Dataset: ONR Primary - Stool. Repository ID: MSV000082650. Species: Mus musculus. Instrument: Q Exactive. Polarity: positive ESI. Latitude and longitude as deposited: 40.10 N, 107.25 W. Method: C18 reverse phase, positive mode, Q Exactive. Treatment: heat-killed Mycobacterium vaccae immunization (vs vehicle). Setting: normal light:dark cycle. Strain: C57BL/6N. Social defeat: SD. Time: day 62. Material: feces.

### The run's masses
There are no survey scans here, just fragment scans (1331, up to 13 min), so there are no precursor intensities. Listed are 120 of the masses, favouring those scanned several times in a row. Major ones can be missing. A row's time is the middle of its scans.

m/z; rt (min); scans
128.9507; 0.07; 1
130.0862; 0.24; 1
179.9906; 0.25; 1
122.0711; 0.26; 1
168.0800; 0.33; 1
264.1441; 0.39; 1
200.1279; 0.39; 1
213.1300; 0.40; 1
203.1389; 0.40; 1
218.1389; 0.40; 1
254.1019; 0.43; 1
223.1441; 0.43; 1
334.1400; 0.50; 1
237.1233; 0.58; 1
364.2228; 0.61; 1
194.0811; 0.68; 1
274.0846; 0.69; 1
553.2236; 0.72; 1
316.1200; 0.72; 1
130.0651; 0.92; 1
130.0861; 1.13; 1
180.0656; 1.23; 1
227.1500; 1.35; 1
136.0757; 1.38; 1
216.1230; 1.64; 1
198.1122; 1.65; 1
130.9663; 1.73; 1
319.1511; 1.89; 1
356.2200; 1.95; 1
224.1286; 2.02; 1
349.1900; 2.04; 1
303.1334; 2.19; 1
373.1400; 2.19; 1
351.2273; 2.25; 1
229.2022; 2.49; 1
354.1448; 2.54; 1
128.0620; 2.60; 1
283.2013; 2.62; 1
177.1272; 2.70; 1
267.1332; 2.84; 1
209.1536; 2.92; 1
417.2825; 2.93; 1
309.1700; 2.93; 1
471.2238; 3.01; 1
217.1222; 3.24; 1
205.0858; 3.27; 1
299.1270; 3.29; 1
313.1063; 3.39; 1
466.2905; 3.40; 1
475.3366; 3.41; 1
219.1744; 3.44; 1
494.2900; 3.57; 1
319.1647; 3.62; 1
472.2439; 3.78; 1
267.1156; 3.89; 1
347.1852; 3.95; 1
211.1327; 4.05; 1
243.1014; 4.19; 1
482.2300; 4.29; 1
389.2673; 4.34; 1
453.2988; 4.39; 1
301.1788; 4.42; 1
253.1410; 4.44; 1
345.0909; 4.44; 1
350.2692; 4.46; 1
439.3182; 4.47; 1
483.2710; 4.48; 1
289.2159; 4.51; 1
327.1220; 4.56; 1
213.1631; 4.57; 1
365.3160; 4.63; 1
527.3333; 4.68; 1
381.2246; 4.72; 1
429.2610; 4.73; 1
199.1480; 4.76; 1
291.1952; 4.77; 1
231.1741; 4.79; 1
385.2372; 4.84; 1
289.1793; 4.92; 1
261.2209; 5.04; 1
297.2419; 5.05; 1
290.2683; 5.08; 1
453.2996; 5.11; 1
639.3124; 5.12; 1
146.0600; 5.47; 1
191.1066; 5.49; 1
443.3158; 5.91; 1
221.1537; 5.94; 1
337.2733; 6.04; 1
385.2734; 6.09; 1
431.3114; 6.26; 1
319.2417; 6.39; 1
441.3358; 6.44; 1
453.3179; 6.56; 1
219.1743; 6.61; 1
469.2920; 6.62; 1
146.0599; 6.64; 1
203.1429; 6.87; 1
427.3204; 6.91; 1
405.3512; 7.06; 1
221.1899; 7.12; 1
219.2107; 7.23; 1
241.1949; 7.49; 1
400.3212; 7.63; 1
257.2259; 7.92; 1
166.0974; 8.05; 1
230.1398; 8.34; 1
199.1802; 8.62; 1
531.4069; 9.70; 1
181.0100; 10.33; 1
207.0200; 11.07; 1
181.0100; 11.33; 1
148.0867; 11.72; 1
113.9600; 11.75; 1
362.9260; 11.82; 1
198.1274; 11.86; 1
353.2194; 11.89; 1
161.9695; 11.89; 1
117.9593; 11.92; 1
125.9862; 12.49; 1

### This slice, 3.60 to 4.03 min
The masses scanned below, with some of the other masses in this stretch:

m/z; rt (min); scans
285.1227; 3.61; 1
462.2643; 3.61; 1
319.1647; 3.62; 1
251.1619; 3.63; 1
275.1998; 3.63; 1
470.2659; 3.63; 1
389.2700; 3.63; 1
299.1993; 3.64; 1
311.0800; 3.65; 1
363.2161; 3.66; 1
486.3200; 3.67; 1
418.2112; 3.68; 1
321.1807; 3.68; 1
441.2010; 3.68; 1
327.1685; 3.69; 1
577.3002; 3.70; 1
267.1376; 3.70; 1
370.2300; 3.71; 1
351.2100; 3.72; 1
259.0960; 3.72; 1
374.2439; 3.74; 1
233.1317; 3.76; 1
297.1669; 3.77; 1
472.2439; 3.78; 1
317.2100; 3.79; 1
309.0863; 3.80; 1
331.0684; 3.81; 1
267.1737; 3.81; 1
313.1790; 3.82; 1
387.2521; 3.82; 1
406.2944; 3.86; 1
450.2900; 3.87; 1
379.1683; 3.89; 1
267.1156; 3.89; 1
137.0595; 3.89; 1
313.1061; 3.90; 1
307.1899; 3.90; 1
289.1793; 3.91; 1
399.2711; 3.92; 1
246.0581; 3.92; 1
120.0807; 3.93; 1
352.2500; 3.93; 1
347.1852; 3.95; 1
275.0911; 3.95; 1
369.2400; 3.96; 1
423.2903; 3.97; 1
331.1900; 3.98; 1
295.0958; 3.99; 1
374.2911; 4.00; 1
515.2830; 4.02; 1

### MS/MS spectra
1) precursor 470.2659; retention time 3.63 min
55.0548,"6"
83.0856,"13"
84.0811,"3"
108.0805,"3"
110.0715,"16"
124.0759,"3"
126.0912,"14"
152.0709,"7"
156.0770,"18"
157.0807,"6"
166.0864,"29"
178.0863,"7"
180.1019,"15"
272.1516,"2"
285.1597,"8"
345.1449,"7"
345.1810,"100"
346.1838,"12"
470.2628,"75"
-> Fragments with one fitting formula: 156.0770 C6H10N3O2+, 152.0709 C8H10NO2+, 126.0912 C7H12NO+, 110.0715 C5H8N3+, 83.0856 C6H11+, 55.0548 C4H7+. Often a marker: 110.0715 (histidine immonium); isomers are possible.

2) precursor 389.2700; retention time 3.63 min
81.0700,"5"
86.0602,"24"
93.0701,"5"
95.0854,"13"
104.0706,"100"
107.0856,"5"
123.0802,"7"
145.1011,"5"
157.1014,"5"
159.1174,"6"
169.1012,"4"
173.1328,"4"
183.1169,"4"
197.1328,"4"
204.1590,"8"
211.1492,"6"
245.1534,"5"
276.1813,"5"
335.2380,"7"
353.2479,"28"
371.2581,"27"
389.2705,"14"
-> Ion formula probably C24H37O4+. Some main peaks are unassigned, so the spectrum may be mixed.

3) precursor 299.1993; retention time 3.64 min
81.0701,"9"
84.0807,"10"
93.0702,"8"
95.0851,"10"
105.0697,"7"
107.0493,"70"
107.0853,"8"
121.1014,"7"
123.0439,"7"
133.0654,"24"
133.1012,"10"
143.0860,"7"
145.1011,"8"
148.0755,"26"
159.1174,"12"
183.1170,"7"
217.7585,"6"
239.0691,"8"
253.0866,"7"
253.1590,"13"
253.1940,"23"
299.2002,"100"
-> Neutral losses: CH2O2 to 253.1940, C2H6O to 253.1590. Fragments with one fitting formula: 159.1174 C12H15+, 145.1011 C11H13+, 143.0860 C11H11+, 133.1012 C10H13+, 123.0439 C7H7O2+, 121.1014 C9H13+, 107.0853 C8H11+, 107.0493 C7H7O+, 105.0697 C8H9+, 95.0851 C7H11+, 93.0702 C7H9+, 84.0807 C5H10N+, 81.0701 C6H9+.

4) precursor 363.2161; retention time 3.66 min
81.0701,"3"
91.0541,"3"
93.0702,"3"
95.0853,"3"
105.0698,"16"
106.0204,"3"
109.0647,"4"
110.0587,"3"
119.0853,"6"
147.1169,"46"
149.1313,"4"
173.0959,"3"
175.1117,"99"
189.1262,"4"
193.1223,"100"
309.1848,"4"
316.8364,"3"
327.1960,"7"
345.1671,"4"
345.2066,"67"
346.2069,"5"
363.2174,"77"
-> The ion is C21H31O5+. Estimated probability 1.00.
Annotated peaks:
m/z 363.2174 C21H31O5+ (precursor)
m/z 345.2066 C21H29O4+ (H2O lost)
m/z 327.1960 C21H27O3+ (2 H2O lost)
m/z 193.1223 C12H17O2+ (C9H14O3 lost)
m/z 175.1117 C12H15O+ (C9H16O4 lost)
m/z 147.1169 C11H15+
m/z 119.0853 C9H11+
m/z 105.0698 C8H9+
Possible structures for C21H30O5 [M+H]+ (probability):
0.12 Poststerone, CC(=O)C1CCC2(O)C3=CC(=O)C4CC(O)C(O)CC4(C)C3CCC12C
0.11 Chaetopenoid D, CCC(C=CC=CC(=O)OC1C=CC2=CC(O)C(O)CC2(C)C1C)CO
0.77 something else

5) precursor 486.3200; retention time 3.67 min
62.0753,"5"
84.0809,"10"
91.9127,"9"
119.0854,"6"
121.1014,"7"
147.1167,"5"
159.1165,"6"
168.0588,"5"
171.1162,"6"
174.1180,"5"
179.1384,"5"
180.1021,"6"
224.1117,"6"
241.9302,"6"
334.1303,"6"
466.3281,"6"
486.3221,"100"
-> Ion formula probably C29H44NO5+.

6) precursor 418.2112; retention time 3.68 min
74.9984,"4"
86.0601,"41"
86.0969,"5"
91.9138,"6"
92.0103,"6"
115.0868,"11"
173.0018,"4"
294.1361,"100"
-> Fragments with one fitting formula: 115.0868 C5H11N2O+, 86.0601 C4H8NO+.

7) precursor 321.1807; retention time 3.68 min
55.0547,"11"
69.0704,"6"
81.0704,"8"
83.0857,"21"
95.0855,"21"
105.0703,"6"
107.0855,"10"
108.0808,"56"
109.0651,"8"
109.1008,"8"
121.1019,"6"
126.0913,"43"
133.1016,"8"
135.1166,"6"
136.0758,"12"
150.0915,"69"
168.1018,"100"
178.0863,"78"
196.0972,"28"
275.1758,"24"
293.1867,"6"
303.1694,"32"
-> Likely formula C17H24N2O4 ([M+H]+, ion C17H25N2O4+). Estimated probability 0.89.
Annotated peaks:
m/z 303.1694 C17H23N2O3+ (H2O lost)
m/z 293.1867 C16H25N2O3+ (CO lost)
m/z 275.1758 C16H23N2O2+ (CH2O2 lost)
m/z 196.0972 C10H14NO3+ (C7H11NO lost)
m/z 178.0863 C10H12NO2+ (C7H13NO2 lost)
m/z 168.1018 C9H14NO2+ (C8H11NO2 lost)
m/z 150.0915 C9H12NO+ (C8H13NO3 lost)
m/z 136.0758 C8H10NO+ (C9H15NO3 lost)
m/z 135.1166 C10H15+ (C7H10N2O4 lost)
m/z 133.1016 C10H13+ (C7H12N2O4 lost)
m/z 126.0913 C7H12NO+ (C10H13NO3 lost)
m/z 121.1019 C9H13+
m/z 109.1008 C8H13+
m/z 109.0651 C7H9O+
m/z 108.0808 C7H10N+
m/z 107.0855 C8H11+
m/z 105.0703 C8H9+
m/z 95.0855 C7H11+
m/z 83.0857 C6H11+
m/z 81.0704 C6H9+
m/z 69.0704 C5H9+
m/z 55.0547 C4H7+

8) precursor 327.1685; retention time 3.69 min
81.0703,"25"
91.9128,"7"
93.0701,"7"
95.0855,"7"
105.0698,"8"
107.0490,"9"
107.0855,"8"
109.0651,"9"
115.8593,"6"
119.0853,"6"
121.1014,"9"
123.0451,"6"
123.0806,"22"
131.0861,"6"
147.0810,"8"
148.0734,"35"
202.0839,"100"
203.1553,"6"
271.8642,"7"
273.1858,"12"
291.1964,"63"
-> Fragments with one fitting formula: 131.0861 C10H11+, 123.0806 C8H11O+, 121.1014 C9H13+, 119.0853 C9H11+, 109.0651 C7H9O+, 107.0855 C8H11+, 107.0490 C7H7O+, 105.0698 C8H9+, 95.0855 C7H11+, 93.0701 C7H9+, 81.0703 C6H9+.

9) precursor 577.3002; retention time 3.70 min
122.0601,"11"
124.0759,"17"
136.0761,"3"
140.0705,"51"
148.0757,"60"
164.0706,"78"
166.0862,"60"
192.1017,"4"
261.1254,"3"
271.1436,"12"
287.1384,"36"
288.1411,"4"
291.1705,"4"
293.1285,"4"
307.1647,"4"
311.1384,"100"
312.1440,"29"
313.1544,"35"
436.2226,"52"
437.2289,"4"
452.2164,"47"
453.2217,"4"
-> Ion formula probably C32H41N4O6+. Estimated probability 0.58.
Annotated peaks:
m/z 452.2164 C25H30N3O5+ (C7H11NO lost)
m/z 436.2226 C25H30N3O4+ (C7H11NO2 lost)
m/z 313.1544 C18H21N2O3+
m/z 311.1384 C18H19N2O3+
m/z 307.1647 C16H23N2O4+
m/z 293.1285 C18H17N2O2+
m/z 287.1384 C16H19N2O3+
m/z 271.1436 C16H19N2O2+
m/z 192.1017 C11H14NO2+
m/z 166.0862 C9H12NO2+
m/z 164.0706 C9H10NO2+
m/z 148.0757 C9H10NO+
m/z 140.0705 C7H10NO2+
m/z 124.0759 C7H10NO+
m/z 122.0601 C7H8NO+

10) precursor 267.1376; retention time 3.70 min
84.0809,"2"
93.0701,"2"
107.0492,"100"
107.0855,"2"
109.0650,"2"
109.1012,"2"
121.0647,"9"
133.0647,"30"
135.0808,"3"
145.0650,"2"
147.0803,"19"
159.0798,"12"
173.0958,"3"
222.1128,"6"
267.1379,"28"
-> Likely formula C18H18O2 ([M+H]+, ion C18H19O2+). Estimated probability 0.77.
Annotated peaks:
m/z 267.1379 C18H19O2+ (precursor)
m/z 159.0798 C11H11O+ (C7H8O lost)
m/z 147.0803 C10H11O+ (C8H8O lost)
m/z 133.0647 C9H9O+ (C9H10O lost)
m/z 121.0647 C8H9O+ (C10H10O lost)
m/z 107.0492 C7H7O+ (C11H12O lost)
Possible structures for C18H18O2 [M+H]+ (probability):
0.08 4b,5,6,10b,11,12-hexahydrochrysene-2,8-diol, Oc1ccc2c(c1)CCC1c3ccc(O)cc3CCC21
0.05 Oc1ccc2c(c1)CCC1(C2)Cc2ccc(O)cc2C1
0.04 Oc1ccc2c(c1)CC1(CC2)Cc2ccc(O)cc2C1
0.83 something else

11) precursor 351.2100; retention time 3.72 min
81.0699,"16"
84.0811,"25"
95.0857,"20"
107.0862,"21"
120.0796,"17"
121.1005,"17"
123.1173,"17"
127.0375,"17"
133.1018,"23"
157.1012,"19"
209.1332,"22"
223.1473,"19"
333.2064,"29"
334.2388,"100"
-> Fragments with one fitting formula: 157.1012 C12H13+, 133.1018 C10H13+, 123.1173 C9H15+, 121.1005 C9H13+, 107.0862 C8H11+, 95.0857 C7H11+, 84.0811 C5H10N+, 81.0699 C6H9+. Often a marker: 84.0811 (lysine or pipecolate immonium); isomers are possible.

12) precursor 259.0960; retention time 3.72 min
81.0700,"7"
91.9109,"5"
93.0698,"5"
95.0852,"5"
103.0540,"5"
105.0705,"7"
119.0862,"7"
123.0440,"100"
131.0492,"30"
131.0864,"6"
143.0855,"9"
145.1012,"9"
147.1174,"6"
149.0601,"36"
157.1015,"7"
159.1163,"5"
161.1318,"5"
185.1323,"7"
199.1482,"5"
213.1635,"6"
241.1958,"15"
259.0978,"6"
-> Likely formula C15H14O4 ([M+H]+, ion C15H15O4+). Estimated probability 0.81.
Annotated peaks:
m/z 259.0978 C15H15O4+ (precursor)
m/z 159.1163 C12H15+ (C3O4 lost)
m/z 157.1015 C12H13+ (C3H2O4 lost)
m/z 149.0601 C9H9O2+ (C6H6O2 lost)
m/z 145.1012 C11H13+ (C4H2O4 lost)
m/z 143.0855 C11H11+ (C4H4O4 lost)
m/z 131.0864 C10H11+ (C5H4O4 lost)
m/z 131.0492 C9H7O+ (C6H8O3 lost)
m/z 123.0440 C7H7O2+ (C8H8O2 lost)
m/z 119.0862 C9H11+ (C6H4O4 lost)
m/z 105.0705 C8H9+ (C7H6O4 lost)
m/z 103.0540 C8H7+ (C7H8O4 lost)
m/z 95.0852 C7H11+ (C8H4O4 lost)
m/z 93.0698 C7H9+ (C8H6O4 lost)
m/z 81.0700 C6H9+ (C9H6O4 lost)

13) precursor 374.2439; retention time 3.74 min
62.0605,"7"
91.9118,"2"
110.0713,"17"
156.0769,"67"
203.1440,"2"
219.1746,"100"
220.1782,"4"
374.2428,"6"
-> Likely formula C21H31N3O3 ([M+H]+, ion C21H32N3O3+). Estimated probability 0.98.
Annotated peaks:
m/z 374.2428 C21H32N3O3+ (precursor)
m/z 219.1746 C15H23O+ (C6H9N3O2 lost)
m/z 156.0769 C6H10N3O2+
m/z 110.0713 C5H8N3+
m/z 62.0605 C2H8NO+
Possible structures for C21H31N3O3 [M+H]+ (probability):
0.20 CC(C)(C)c1cc(CNC(Cc2cnc[nH]2)C(=O)O)cc(C(C)(C)C)c1O (in silico)
0.80 something else

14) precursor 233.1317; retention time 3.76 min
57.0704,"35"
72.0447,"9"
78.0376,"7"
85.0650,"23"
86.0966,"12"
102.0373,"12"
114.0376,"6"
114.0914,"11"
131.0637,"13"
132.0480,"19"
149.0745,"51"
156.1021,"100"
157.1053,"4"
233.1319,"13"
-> Likely formula C10H20N2O2S ([M+H]+, ion C10H21N2O2S+). Estimated probability 0.99. Class: Carboxylic acids and derivatives.
Annotated peaks:
m/z 233.1319 C10H21N2O2S+ (precursor)
m/z 156.1021 C8H14NO2+ (C2H7NS lost)
m/z 149.0745 C5H13N2OS+ (C5H8O lost)
m/z 132.0480 C5H10NOS+ (C5H11NO lost)
m/z 131.0637 C5H11N2S+ (C5H10O2 lost)
m/z 114.0914 C6H12NO+ (C4H9NOS lost)
m/z 114.0376 C5H8NS+ (C5H13NO2 lost)
m/z 102.0373 C4H8NS+ (C6H13NO2 lost)
m/z 86.0966 C5H12N+ (C5H9NO2S lost)
m/z 85.0650 C5H9O+ (C5H12N2OS lost)
m/z 78.0376 C2H8NS+ (C8H13NO2 lost)
m/z 72.0447 C3H6NO+ (C7H15NOS lost)
m/z 57.0704 C4H9+ (C6H12N2O2S lost)
Possible structures for C10H20N2O2S [M+H]+ (probability):
0.15 CCC(C)C(=O)NCCC(=O)NCCS (in silico)
0.85 something else

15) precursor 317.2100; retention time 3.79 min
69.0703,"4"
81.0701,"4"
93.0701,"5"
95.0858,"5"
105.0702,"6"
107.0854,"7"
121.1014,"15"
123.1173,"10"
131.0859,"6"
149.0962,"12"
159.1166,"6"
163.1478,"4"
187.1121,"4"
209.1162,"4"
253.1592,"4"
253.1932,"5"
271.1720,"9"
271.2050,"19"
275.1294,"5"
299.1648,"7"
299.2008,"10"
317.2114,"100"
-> The ion is C20H29O3+. Estimated probability 0.99.
Annotated peaks:
m/z 317.2114 C20H29O3+ (precursor)
m/z 299.2008 C20H27O2+ (H2O lost)
m/z 271.2050 C19H27O+ (CH2O2 lost)
m/z 253.1592 C18H21O+
m/z 187.1121 C13H15O+ (C7H14O2 lost)
m/z 163.1478 C12H19+ (C8H10O3 lost)
m/z 159.1166 C12H15+ (C8H14O3 lost)
m/z 149.0962 C10H13O+ (C10H16O2 lost)
m/z 131.0859 C10H11+ (C10H18O3 lost)
m/z 123.1173 C9H15+ (C11H14O3 lost)
m/z 121.1014 C9H13+ (C11H16O3 lost)
m/z 107.0854 C8H11+
m/z 105.0702 C8H9+
m/z 95.0858 C7H11+
m/z 93.0701 C7H9+
m/z 81.0701 C6H9+
m/z 69.0703 C5H9+

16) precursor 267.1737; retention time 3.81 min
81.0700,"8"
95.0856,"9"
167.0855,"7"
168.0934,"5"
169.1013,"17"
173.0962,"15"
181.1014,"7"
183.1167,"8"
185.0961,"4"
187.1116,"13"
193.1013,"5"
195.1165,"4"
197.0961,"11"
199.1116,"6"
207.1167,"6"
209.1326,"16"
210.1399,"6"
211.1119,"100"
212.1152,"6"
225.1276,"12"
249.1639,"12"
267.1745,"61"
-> The ion is C19H23O+. Estimated probability 0.99.
Annotated peaks:
m/z 267.1745 C19H23O+ (precursor)
m/z 249.1639 C19H21+ (H2O lost)
m/z 225.1276 C16H17O+ (C3H6 lost)
m/z 211.1119 C15H15O+ (C4H8 lost)
m/z 209.1326 C16H17+ (C3H6O lost)
m/z 207.1167 C16H15+ (C3H8O lost)
m/z 199.1116 C14H15O+ (C5H8 lost)
m/z 197.0961 C14H13O+ (C5H10 lost)
m/z 195.1165 C15H15+ (C4H8O lost)
m/z 193.1013 C15H13+ (C4H10O lost)
m/z 187.1116 C13H15O+ (C6H8 lost)
m/z 185.0961 C13H13O+ (C6H10 lost)
m/z 183.1167 C14H15+ (C5H8O lost)
m/z 181.1014 C14H13+ (C5H10O lost)
m/z 173.0962 C12H13O+ (C7H10 lost)
m/z 169.1013 C13H13+ (C6H10O lost)
m/z 167.0855 C13H11+ (C6H12O lost)
m/z 95.0856 C7H11+ (C12H12O lost)
m/z 81.0700 C6H9+ (C13H14O lost)

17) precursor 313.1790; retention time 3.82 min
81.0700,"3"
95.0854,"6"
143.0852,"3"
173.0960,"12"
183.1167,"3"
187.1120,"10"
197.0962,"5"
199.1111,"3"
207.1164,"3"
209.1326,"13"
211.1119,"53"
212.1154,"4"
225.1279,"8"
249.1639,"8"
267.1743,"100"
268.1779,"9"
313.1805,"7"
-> The ion is C20H25O3+. Estimated probability 1.00.
Annotated peaks:
m/z 313.1805 C20H25O3+ (precursor)
m/z 267.1743 C19H23O+ (CH2O2 lost)
m/z 249.1639 C19H21+ (CH2O2 + H2O lost)
m/z 225.1279 C16H17O+ (C4H8O2 lost)
m/z 211.1119 C15H15O+ (C5H10O2 lost)
m/z 209.1326 C16H17+ (C4H8O3 lost)
m/z 197.0962 C14H13O+ (C6H12O2 lost)
m/z 187.1120 C13H15O+ (C7H10O2 lost)
m/z 173.0960 C12H13O+ (C8H12O2 lost)
m/z 95.0854 C7H11+

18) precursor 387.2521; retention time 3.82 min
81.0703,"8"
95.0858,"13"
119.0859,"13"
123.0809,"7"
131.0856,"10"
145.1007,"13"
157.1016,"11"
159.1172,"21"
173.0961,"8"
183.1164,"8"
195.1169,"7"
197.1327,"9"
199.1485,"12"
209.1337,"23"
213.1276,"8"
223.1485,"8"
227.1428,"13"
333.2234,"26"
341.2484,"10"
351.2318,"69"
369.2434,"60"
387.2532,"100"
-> The ion is C24H35O4+. Estimated probability 1.00.
Annotated peaks:
m/z 387.2532 C24H35O4+ (precursor)
m/z 369.2434 C24H33O3+ (H2O lost)
m/z 351.2318 C24H31O2+ (2 H2O lost)
m/z 341.2484 C23H33O2+ (CH2O2 lost)
m/z 227.1428 C16H19O+ (C8H16O3 lost)
m/z 223.1485 C17H19+ (C7H16O4 lost)
m/z 213.1276 C15H17O+ (C9H18O3 lost)
m/z 199.1485 C15H19+ (C9H16O4 lost)
m/z 197.1327 C15H17+ (C9H18O4 lost)
m/z 195.1169 C15H15+ (C9H20O4 lost)
m/z 183.1164 C14H15+
m/z 173.0961 C12H13O+
m/z 159.1172 C12H15+
m/z 157.1016 C12H13+
m/z 145.1007 C11H13+
m/z 131.0856 C10H11+
m/z 123.0809 C8H11O+
m/z 119.0859 C9H11+
m/z 95.0858 C7H11+
m/z 81.0703 C6H9+

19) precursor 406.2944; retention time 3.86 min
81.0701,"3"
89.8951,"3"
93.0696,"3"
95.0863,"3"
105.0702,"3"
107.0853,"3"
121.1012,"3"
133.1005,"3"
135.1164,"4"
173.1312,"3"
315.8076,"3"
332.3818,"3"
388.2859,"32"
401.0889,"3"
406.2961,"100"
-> Likely formula C24H39NO4 ([M+H]+, ion C24H40NO4+). Estimated probability 0.71.
Annotated peaks:
m/z 406.2961 C24H40NO4+ (precursor)
m/z 388.2859 C24H38NO3+ (H2O lost)
m/z 135.1164 C10H15+
m/z 133.1005 C10H13+
m/z 121.1012 C9H13+
m/z 107.0853 C8H11+
m/z 105.0702 C8H9+
m/z 95.0863 C7H11+
m/z 93.0696 C7H9+
m/z 81.0701 C6H9+
Possible structures for C24H39NO4 [M+H]+ (probability):
0.15 CC(CCC(=O)O)C1CCC2C3NC(=O)CC4CC(O)CCC4(C)C3CCC12C
0.15 CC(CCC(=O)O)C1CCC2C3C(=NO)CC4CC(O)CCC4(C)C3CCC12C
0.13 CC12CCC3C(CCC4CC(=O)C(=CN(CCO)CCO)CC43C)C1CCC2O
0.12 CC(CCC(=O)O)C1CCC2C3CCC4CC(O)CCC4(C)C3CC(=O)NC12C
0.04 CC(CCC(=O)O)C1CCC2C3C(O)CC4CC(N=O)CCC4(C)C3CCC12C
0.41 something else

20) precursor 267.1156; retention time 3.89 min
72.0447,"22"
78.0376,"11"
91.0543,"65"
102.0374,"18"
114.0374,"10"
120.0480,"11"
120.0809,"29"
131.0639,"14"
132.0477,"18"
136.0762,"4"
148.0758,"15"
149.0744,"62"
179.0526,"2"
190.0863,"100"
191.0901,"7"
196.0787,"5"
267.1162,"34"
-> [M+H]+ of C13H18N2O2S; best candidate, uncertain: 3-[(2-phenylacetyl)amino]-N-(2-sulfanylethyl)propanamide, O=C(CCNC(=O)Cc1ccccc1)NCCS. Estimated probability 0.65.
Annotated peaks:
m/z 267.1162 C13H19N2O2S+ (precursor)
m/z 196.0787 C10H14NOS+ (C3H5NO lost)
m/z 190.0863 C11H12NO2+ (C2H7NS lost)
m/z 149.0744 C5H13N2OS+ (C8H6O lost)
m/z 148.0758 C9H10NO+ (C4H9NOS lost)
m/z 136.0762 C8H10NO+ (C5H9NOS lost)
m/z 132.0477 C5H10NOS+ (C8H9NO lost)
m/z 131.0639 C5H11N2S+ (C8H8O2 lost)
m/z 120.0809 C8H10N+ (C5H9NO2S lost)
m/z 120.0480 C4H10NOS+ (C9H9NO lost)
m/z 114.0374 C5H8NS+ (C8H11NO2 lost)
m/z 102.0374 C4H8NS+ (C9H11NO2 lost)
m/z 91.0543 C7H7+ (C6H12N2O2S lost)
m/z 78.0376 C2H8NS+ (C11H11NO2 lost)
m/z 72.0447 C3H6NO+ (C10H13NOS lost)
Possible structures for C13H18N2O2S [M+H]+ (probability):
0.65 3-[(2-phenylacetyl)amino]-N-(2-sulfanylethyl)propanamide, O=C(CCNC(=O)Cc1ccccc1)NCCS
0.35 something else

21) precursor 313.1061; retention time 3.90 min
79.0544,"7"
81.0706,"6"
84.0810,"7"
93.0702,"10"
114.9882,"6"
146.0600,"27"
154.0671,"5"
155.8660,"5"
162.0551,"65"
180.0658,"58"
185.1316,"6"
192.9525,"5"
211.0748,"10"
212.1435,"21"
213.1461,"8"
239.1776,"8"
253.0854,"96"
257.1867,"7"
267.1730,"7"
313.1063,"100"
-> The ion is C18H17O5+. This scan alone may not settle the call.

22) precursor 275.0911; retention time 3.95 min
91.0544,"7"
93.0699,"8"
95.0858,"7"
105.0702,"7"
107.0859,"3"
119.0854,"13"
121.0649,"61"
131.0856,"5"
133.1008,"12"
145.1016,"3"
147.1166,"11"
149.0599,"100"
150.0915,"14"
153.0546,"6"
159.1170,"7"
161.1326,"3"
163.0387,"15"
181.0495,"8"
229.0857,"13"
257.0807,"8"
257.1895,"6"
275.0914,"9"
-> Likely formula C15H14O5 ([M+H]+, ion C15H15O5+). Estimated probability 0.95.
Annotated peaks:
m/z 275.0914 C15H15O5+ (precursor)
m/z 257.0807 C15H13O4+ (H2O lost)
m/z 229.0857 C14H13O3+ (CH2O2 lost)
m/z 181.0495 C9H9O4+ (C6H6O lost)
m/z 163.0387 C9H7O3+ (C6H8O2 lost)
m/z 159.1170 C12H15+ (C3O5 lost)
m/z 153.0546 C8H9O3+ (C7H6O2 lost)
m/z 149.0599 C9H9O2+ (C6H6O3 lost)
m/z 131.0856 C10H11+ (C5H4O5 lost)
m/z 121.0649 C8H9O+ (C7H6O4 lost)
m/z 119.0854 C9H11+ (C6H4O5 lost)
m/z 105.0702 C8H9+ (C7H6O5 lost)
m/z 95.0858 C7H11+ (C8H4O5 lost)
m/z 93.0699 C7H9+ (C8H6O5 lost)
m/z 91.0544 C7H7+ (C8H8O5 lost)
Possible structures for C15H14O5 [M+H]+ (probability):
0.27 6'-Hydroxy-O-desmethylangolensin, CC(C(=O)c1c(O)cc(O)cc1O)c1ccc(O)cc1
0.17 3'-Hydroxy-O-desmethylangolensin, CC(C(=O)c1ccc(O)c(O)c1O)c1ccc(O)cc1
0.14 5'-Hydroxy-O-desmethylangolensin, CC(C(=O)c1cc(O)c(O)cc1O)c1ccc(O)cc1
0.04 2,5-dihydroxy-4-[1-(4-hydroxyphenyl)ethyl]benzoic acid, CC(c1ccc(O)cc1)c1cc(O)c(C(=O)O)cc1O
0.38 something else

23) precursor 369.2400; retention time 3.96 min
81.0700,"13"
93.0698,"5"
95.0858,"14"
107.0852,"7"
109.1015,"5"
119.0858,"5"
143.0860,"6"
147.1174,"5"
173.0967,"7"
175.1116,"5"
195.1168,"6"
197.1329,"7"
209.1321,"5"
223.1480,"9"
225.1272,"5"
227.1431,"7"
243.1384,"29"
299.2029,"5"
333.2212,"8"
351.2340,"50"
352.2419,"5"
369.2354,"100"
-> Fragments with one fitting formula: 147.1174 C11H15+, 143.0860 C11H11+, 119.0858 C9H11+, 109.1015 C8H13+, 107.0852 C8H11+, 95.0858 C7H11+, 93.0698 C7H9+, 81.0700 C6H9+.

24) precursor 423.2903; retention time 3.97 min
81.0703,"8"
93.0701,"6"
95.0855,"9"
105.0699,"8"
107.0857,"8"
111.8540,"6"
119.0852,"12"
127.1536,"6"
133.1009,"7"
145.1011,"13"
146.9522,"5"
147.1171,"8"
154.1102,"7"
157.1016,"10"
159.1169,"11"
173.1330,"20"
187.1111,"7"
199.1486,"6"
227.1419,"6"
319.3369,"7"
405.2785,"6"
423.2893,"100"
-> Ion formula probably C28H39O3+. Estimated probability 0.54.
Annotated peaks:
m/z 423.2893 C28H39O3+ (precursor)
m/z 405.2785 C28H37O2+ (H2O lost)
m/z 199.1486 C15H19+
m/z 187.1111 C13H15O+
m/z 173.1330 C13H17+
m/z 159.1169 C12H15+
m/z 157.1016 C12H13+
m/z 147.1171 C11H15+
m/z 145.1011 C11H13+
m/z 133.1009 C10H13+
m/z 119.0852 C9H11+
m/z 107.0857 C8H11+
m/z 105.0699 C8H9+
m/z 95.0855 C7H11+
m/z 93.0701 C7H9+
m/z 81.0703 C6H9+

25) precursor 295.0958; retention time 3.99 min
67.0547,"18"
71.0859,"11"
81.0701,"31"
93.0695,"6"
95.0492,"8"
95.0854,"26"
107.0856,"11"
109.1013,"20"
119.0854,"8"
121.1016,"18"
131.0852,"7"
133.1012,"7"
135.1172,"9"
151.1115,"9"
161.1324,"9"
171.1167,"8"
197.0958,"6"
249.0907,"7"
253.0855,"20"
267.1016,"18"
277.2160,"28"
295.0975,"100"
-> Ion formula probably C18H15O4+.

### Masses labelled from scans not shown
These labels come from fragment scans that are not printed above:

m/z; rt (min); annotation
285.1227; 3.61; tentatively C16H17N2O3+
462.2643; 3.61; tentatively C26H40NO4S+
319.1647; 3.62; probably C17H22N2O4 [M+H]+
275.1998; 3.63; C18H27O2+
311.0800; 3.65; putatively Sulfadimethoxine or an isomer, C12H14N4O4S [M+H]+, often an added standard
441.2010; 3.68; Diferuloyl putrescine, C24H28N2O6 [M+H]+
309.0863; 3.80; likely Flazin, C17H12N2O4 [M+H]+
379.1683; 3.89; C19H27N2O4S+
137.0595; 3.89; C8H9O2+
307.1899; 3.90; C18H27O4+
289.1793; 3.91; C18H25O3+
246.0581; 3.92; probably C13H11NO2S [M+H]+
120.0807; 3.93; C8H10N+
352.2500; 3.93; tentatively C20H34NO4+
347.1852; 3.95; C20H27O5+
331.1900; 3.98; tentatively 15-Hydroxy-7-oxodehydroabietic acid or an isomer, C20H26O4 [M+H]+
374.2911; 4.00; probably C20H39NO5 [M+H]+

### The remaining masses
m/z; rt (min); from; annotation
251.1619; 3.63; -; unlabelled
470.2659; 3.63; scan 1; unlabelled
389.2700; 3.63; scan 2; tentatively C24H37O4+ (the spectrum may be mixed)
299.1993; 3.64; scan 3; unlabelled
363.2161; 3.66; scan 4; C21H31O5+
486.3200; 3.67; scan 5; tentatively C29H44NO5+
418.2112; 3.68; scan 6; unlabelled
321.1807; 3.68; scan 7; probably C17H24N2O4 [M+H]+
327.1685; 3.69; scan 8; unlabelled
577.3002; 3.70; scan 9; tentatively C32H41N4O6+
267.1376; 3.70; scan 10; probably C18H18O2 [M+H]+
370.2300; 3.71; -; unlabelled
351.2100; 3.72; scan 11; unlabelled
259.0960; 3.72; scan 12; probably C15H14O4 [M+H]+
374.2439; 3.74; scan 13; probably C21H31N3O3 [M+H]+
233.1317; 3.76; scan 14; probably C10H20N2O2S [M+H]+
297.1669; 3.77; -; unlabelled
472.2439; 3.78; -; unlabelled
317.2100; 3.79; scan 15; C20H29O3+
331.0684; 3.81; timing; probably [M+Na]+ of the molecule that gives 309.0863 (likely Flazin)
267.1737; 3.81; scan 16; C19H23O+
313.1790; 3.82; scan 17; C20H25O3+
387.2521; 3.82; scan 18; C24H35O4+
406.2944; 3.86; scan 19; probably C24H39NO4 [M+H]+
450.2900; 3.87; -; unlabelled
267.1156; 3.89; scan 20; tentatively 3-[(2-phenylacetyl)amino]-N-(2-sulfanylethyl)propanamide, C13H18N2O2S [M+H]+
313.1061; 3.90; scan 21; probably C18H17O5+
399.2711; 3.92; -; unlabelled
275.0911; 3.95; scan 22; probably C15H14O5 [M+H]+
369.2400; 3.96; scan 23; unlabelled
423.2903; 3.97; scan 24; tentatively C28H39O3+
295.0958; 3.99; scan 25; tentatively C18H15O4+
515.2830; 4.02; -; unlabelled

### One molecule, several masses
- At 3.80 min, 2 masses probably come from one molecule, likely Flazin (C17H12N2O4): 309.0863 [M+H]+ and 331.0684 [M+Na]+.